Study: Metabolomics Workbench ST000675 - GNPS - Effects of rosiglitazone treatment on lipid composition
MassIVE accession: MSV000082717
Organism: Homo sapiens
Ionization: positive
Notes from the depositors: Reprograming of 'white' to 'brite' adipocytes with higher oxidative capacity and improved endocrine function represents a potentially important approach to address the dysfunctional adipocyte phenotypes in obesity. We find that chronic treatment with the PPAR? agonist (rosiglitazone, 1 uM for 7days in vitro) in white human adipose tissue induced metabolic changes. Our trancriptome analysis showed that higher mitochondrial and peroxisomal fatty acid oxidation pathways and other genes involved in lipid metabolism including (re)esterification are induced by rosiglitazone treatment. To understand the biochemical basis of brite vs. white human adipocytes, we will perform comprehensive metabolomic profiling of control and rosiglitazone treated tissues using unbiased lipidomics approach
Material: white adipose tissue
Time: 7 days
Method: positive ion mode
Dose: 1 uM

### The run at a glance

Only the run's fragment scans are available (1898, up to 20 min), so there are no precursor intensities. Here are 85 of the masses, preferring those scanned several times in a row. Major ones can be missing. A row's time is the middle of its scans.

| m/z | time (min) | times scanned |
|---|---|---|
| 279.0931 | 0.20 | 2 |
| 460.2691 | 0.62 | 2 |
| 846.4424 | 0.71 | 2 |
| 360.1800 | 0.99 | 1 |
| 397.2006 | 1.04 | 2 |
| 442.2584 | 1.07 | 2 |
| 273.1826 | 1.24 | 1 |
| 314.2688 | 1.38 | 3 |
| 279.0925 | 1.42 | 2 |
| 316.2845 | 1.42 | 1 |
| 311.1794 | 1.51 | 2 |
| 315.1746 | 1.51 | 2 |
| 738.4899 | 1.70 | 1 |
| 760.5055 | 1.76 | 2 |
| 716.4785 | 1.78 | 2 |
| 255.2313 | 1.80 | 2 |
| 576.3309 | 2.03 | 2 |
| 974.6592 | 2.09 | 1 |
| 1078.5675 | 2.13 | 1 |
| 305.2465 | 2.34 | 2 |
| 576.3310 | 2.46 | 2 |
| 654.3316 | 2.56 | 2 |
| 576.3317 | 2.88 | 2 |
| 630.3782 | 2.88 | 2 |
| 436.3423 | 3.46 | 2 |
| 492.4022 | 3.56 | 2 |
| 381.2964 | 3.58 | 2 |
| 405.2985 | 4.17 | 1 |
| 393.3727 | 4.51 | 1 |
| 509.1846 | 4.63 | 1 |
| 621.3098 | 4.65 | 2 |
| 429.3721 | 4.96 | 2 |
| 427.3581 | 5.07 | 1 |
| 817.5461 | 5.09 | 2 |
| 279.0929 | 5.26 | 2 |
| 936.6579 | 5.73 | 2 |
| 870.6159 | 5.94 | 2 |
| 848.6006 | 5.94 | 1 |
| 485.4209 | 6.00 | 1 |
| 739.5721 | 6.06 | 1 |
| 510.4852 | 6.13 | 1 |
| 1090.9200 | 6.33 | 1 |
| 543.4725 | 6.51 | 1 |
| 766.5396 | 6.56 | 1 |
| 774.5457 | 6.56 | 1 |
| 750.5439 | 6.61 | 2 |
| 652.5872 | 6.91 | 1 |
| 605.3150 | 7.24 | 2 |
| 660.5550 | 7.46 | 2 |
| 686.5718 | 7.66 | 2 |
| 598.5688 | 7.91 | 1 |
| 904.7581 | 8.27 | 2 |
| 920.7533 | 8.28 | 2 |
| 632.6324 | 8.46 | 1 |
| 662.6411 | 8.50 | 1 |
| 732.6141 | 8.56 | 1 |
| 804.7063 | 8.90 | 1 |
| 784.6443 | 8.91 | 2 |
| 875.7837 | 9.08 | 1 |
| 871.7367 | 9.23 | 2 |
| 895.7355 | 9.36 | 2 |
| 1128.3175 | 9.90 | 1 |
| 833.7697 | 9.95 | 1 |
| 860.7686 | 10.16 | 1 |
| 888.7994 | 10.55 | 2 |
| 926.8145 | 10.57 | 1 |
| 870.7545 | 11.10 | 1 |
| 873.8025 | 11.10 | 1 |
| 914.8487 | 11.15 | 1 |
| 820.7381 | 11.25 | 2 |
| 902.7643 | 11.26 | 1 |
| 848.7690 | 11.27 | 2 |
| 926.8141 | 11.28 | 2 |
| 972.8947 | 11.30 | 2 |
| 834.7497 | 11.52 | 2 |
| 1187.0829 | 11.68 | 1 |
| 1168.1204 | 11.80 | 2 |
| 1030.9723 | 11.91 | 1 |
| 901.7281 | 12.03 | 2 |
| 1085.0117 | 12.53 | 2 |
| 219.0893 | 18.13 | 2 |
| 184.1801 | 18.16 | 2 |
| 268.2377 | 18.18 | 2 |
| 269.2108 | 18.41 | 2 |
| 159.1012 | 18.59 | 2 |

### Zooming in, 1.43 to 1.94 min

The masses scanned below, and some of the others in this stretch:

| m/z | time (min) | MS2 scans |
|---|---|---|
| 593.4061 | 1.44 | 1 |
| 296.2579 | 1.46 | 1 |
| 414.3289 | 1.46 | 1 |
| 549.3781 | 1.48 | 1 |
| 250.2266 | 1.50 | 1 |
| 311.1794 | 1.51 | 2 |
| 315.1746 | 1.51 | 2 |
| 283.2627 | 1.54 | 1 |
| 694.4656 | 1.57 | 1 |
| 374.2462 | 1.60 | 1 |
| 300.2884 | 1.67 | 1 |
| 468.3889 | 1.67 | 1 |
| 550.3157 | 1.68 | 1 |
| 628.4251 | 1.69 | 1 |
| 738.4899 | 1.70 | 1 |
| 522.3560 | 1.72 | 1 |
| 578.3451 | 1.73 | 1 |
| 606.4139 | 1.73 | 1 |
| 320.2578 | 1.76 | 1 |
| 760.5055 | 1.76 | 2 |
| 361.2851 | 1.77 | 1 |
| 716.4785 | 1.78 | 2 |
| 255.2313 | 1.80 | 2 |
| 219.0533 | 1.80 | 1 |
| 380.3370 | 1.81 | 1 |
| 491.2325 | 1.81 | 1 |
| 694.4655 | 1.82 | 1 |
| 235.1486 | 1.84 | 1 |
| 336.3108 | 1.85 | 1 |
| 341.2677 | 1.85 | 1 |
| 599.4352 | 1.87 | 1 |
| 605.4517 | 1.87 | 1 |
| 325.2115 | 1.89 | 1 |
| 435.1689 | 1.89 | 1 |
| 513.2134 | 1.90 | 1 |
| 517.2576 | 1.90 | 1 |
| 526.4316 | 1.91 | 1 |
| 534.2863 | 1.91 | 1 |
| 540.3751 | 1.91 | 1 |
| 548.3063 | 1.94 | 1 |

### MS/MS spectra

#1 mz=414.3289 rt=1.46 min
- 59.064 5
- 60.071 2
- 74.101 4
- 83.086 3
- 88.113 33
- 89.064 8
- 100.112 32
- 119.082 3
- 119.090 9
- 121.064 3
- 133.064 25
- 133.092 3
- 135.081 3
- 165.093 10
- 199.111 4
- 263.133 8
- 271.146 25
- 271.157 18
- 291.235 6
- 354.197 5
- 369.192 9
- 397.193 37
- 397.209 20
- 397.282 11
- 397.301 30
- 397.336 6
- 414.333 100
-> Fragments with one fitting formula: 135.081 C9H11O+, 100.112 C6H14N+, 88.113 C5H14N+, 83.086 C6H11+.

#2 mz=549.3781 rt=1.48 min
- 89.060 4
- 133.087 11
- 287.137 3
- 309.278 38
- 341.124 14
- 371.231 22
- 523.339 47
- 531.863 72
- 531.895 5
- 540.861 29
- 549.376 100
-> Fragments with one fitting formula: 133.087 C6H13O3+, 89.060 C4H9O2+.

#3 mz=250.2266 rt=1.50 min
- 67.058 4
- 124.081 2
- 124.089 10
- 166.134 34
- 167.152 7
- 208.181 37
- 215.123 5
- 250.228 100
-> Likely formula C15H27N3 ([M+H]+, ion C15H28N3+). This scan alone may not settle the call.
Peak formulas, by exact mass: 166.134 C9H16N3+; 208.181 C12H22N3+; 250.228 C15H28N3+ precursor

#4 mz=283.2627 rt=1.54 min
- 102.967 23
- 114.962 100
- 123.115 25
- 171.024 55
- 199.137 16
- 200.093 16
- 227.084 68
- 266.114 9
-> Best ion formula, uncertain: C18H35O2+.

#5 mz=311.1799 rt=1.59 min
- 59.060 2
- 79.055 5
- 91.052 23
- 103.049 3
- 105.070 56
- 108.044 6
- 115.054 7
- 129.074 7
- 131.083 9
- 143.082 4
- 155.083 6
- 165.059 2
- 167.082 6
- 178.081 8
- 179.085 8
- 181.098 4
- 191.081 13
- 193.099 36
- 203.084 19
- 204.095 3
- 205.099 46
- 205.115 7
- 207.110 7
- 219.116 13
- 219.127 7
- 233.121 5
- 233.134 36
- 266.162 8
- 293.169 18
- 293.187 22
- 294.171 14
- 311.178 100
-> Mass differences fit H2O to 293.169, C6H6 to 233.134. Fragments with one fitting formula: 115.054 C9H7+, 105.070 C8H9+, 79.055 C6H7+.

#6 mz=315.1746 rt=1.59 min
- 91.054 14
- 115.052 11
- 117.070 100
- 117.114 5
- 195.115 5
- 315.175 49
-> Best ion formula, uncertain: C23H23O+.
Peak formulas, by exact mass: 91.054 C7H7+; 117.070 C9H9+; 315.175 C23H23O+ precursor

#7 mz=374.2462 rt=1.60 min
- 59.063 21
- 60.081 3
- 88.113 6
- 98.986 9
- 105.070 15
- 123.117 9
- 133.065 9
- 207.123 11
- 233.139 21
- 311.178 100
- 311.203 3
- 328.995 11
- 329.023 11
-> Tentative formulas, best first: C18H36N3O3S+ 0.09. Fragments with one fitting formula: 123.117 C9H15+, 105.070 C8H9+, 88.113 C5H14N+.

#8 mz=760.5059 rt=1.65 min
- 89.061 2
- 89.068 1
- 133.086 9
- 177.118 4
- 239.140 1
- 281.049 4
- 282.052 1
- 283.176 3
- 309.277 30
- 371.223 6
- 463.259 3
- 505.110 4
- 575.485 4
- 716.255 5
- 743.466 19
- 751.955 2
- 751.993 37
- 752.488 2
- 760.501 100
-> Fragments with one fitting formula: 133.086 C6H13O3+, 89.061 C4H9O2+. Often a marker: 133.086 (polyethylene glycol unit); isomers are possible.

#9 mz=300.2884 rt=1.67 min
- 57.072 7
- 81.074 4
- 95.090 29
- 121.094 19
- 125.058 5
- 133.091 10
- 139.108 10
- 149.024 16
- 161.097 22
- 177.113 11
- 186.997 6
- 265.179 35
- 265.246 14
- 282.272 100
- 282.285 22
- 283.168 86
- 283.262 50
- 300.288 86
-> Ion formula C18H38NO2+; adduct and structure open. Much of the strong signal is not assigned to this ion.

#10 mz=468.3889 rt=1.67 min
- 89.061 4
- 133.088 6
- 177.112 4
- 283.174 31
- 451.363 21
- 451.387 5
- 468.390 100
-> Ion formula C24H54NO7+; adduct and structure open.
Peak formulas, by exact mass: 283.174 C12H27O7+; 451.363 C24H51O7+; 468.390 C24H54NO7+ precursor

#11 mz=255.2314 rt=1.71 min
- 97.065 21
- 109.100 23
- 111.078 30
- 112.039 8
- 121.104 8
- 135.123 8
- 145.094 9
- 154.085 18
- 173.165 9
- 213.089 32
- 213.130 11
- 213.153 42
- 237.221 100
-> Mass differences fit H2O to 237.221. Fragments with one fitting formula: 97.065 C6H9O+.

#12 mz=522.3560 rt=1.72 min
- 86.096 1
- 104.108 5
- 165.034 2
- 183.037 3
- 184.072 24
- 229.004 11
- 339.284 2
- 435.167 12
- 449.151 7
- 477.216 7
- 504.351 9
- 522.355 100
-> lysophosphatidylcholine; LPC 18:1; C26H52NO7P; [M+H]+.
Peak formulas, by exact mass: 86.096 C5H12N+; 104.108 C5H14NO+; 522.355 C26H53NO7P+ precursor

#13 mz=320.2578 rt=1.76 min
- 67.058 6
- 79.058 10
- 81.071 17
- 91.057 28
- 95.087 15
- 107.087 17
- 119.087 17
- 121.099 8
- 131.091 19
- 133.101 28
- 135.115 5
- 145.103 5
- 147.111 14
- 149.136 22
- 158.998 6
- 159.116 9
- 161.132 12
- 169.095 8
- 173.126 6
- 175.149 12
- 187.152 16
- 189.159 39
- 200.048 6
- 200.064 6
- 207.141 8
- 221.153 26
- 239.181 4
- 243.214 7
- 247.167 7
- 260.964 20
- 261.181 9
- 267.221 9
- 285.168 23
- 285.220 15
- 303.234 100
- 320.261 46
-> Ion formula C20H34NO2+; adduct and structure open.
Peak formulas, by exact mass: 81.071 C6H9+; 95.087 C7H11+; 119.087 C9H11+; 133.101 C10H13+; 161.132 C12H17+; 175.149 C13H19+; 221.153 C14H21O2+; 239.181 C18H23+; 285.220 C20H29O+; 303.234 C20H31O2+; 320.261 C20H34NO2+ precursor

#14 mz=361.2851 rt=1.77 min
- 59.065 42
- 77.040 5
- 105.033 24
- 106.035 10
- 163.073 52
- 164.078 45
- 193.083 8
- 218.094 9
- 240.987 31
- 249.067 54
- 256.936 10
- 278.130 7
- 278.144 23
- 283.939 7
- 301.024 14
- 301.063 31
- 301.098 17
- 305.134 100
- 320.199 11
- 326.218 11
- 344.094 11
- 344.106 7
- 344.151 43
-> Ion formula C22H37N2O2+; adduct and structure open. This ion alone may not settle the call. Much of the strong signal is not assigned to this ion.

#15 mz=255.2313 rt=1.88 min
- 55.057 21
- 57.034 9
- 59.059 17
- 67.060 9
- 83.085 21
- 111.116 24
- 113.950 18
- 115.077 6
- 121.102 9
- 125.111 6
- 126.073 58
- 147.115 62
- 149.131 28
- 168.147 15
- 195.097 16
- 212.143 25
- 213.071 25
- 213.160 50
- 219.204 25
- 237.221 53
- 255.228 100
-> Mass differences fit H2O to 237.221. Fragments with one fitting formula: 83.085 C6H11+, 57.034 C3H5O+.

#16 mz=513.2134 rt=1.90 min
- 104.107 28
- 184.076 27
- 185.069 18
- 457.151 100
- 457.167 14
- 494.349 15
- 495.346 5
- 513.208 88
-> Mass differences fit C4H8 to 457.151. Fragments with one fitting formula: 104.107 C5H14NO+. Often a marker: 104.107 (choline); isomers are possible.

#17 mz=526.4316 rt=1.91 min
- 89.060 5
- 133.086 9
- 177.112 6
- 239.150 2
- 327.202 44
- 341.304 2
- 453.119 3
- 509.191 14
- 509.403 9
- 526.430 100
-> Likely formula C27H56O8 ([M+NH4]+, ion C27H60NO8+).
Peak formulas, by exact mass: 327.202 C14H31O8+; 509.403 C27H57O8+; 526.430 C27H60NO8+ precursor

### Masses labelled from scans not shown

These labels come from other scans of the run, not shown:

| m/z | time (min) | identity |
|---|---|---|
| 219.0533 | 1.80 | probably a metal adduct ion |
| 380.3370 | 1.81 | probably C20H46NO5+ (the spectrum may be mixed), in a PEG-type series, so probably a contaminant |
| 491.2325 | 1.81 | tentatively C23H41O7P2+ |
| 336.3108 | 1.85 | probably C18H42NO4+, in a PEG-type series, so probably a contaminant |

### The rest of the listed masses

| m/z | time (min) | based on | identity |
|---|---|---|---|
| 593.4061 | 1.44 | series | probably an ethoxylated polymer, in a series 44.026 Da apart in neutral mass |
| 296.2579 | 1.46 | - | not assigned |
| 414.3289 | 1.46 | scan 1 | not assigned |
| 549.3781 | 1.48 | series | probably an ethoxylated polymer, in a series 44.026 Da apart in neutral mass |
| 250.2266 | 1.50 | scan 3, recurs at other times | probably C15H27N3 [M+H]+ (perhaps background, or a peak's tail) |
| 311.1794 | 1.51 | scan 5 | not assigned |
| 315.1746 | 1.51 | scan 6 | tentatively C23H23O+ |
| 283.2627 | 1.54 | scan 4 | tentatively C18H35O2+ |
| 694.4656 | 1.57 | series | probably an ethoxylated polymer, in a series 44.026 Da apart in neutral mass |
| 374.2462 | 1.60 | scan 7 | not assigned |
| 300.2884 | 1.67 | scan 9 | probably C18H38NO2+ (the spectrum may be mixed) |
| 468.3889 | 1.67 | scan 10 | C24H54NO7+, in a PEG-type series, so probably a contaminant |
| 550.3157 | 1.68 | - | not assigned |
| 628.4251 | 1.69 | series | probably an ethoxylated polymer, in a series 44.026 Da apart in neutral mass |
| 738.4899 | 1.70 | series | probably an ethoxylated polymer, in a series 44.026 Da apart in neutral mass |
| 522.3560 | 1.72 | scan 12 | LPC 18:1, C26H52NO7P [M+H]+ |
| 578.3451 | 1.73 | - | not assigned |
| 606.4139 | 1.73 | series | probably an ethoxylated polymer, in a series 44.026 Da apart in neutral mass |
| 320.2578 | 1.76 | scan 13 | C20H34NO2+ |
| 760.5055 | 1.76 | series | probably an ethoxylated polymer, in a series 44.026 Da apart in neutral mass |
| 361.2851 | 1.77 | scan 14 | probably C22H37N2O2+ (the spectrum may be mixed) |
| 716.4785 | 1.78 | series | probably an ethoxylated polymer, in a series 44.026 Da apart in neutral mass |
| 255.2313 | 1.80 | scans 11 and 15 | not assigned |
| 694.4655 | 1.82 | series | probably an ethoxylated polymer, in a series 44.026 Da apart in neutral mass |
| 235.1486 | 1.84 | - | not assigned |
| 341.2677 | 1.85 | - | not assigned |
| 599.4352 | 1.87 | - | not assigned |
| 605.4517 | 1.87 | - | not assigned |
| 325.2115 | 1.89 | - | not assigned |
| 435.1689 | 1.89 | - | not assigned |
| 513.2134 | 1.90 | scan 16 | not assigned |
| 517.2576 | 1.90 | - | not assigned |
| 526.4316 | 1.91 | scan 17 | probably C27H56O8 [M+NH4]+, in a PEG-type series, so probably a contaminant |
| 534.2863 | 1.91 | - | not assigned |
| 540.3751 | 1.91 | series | probably an ethoxylated polymer, in a series 44.026 Da apart in neutral mass |
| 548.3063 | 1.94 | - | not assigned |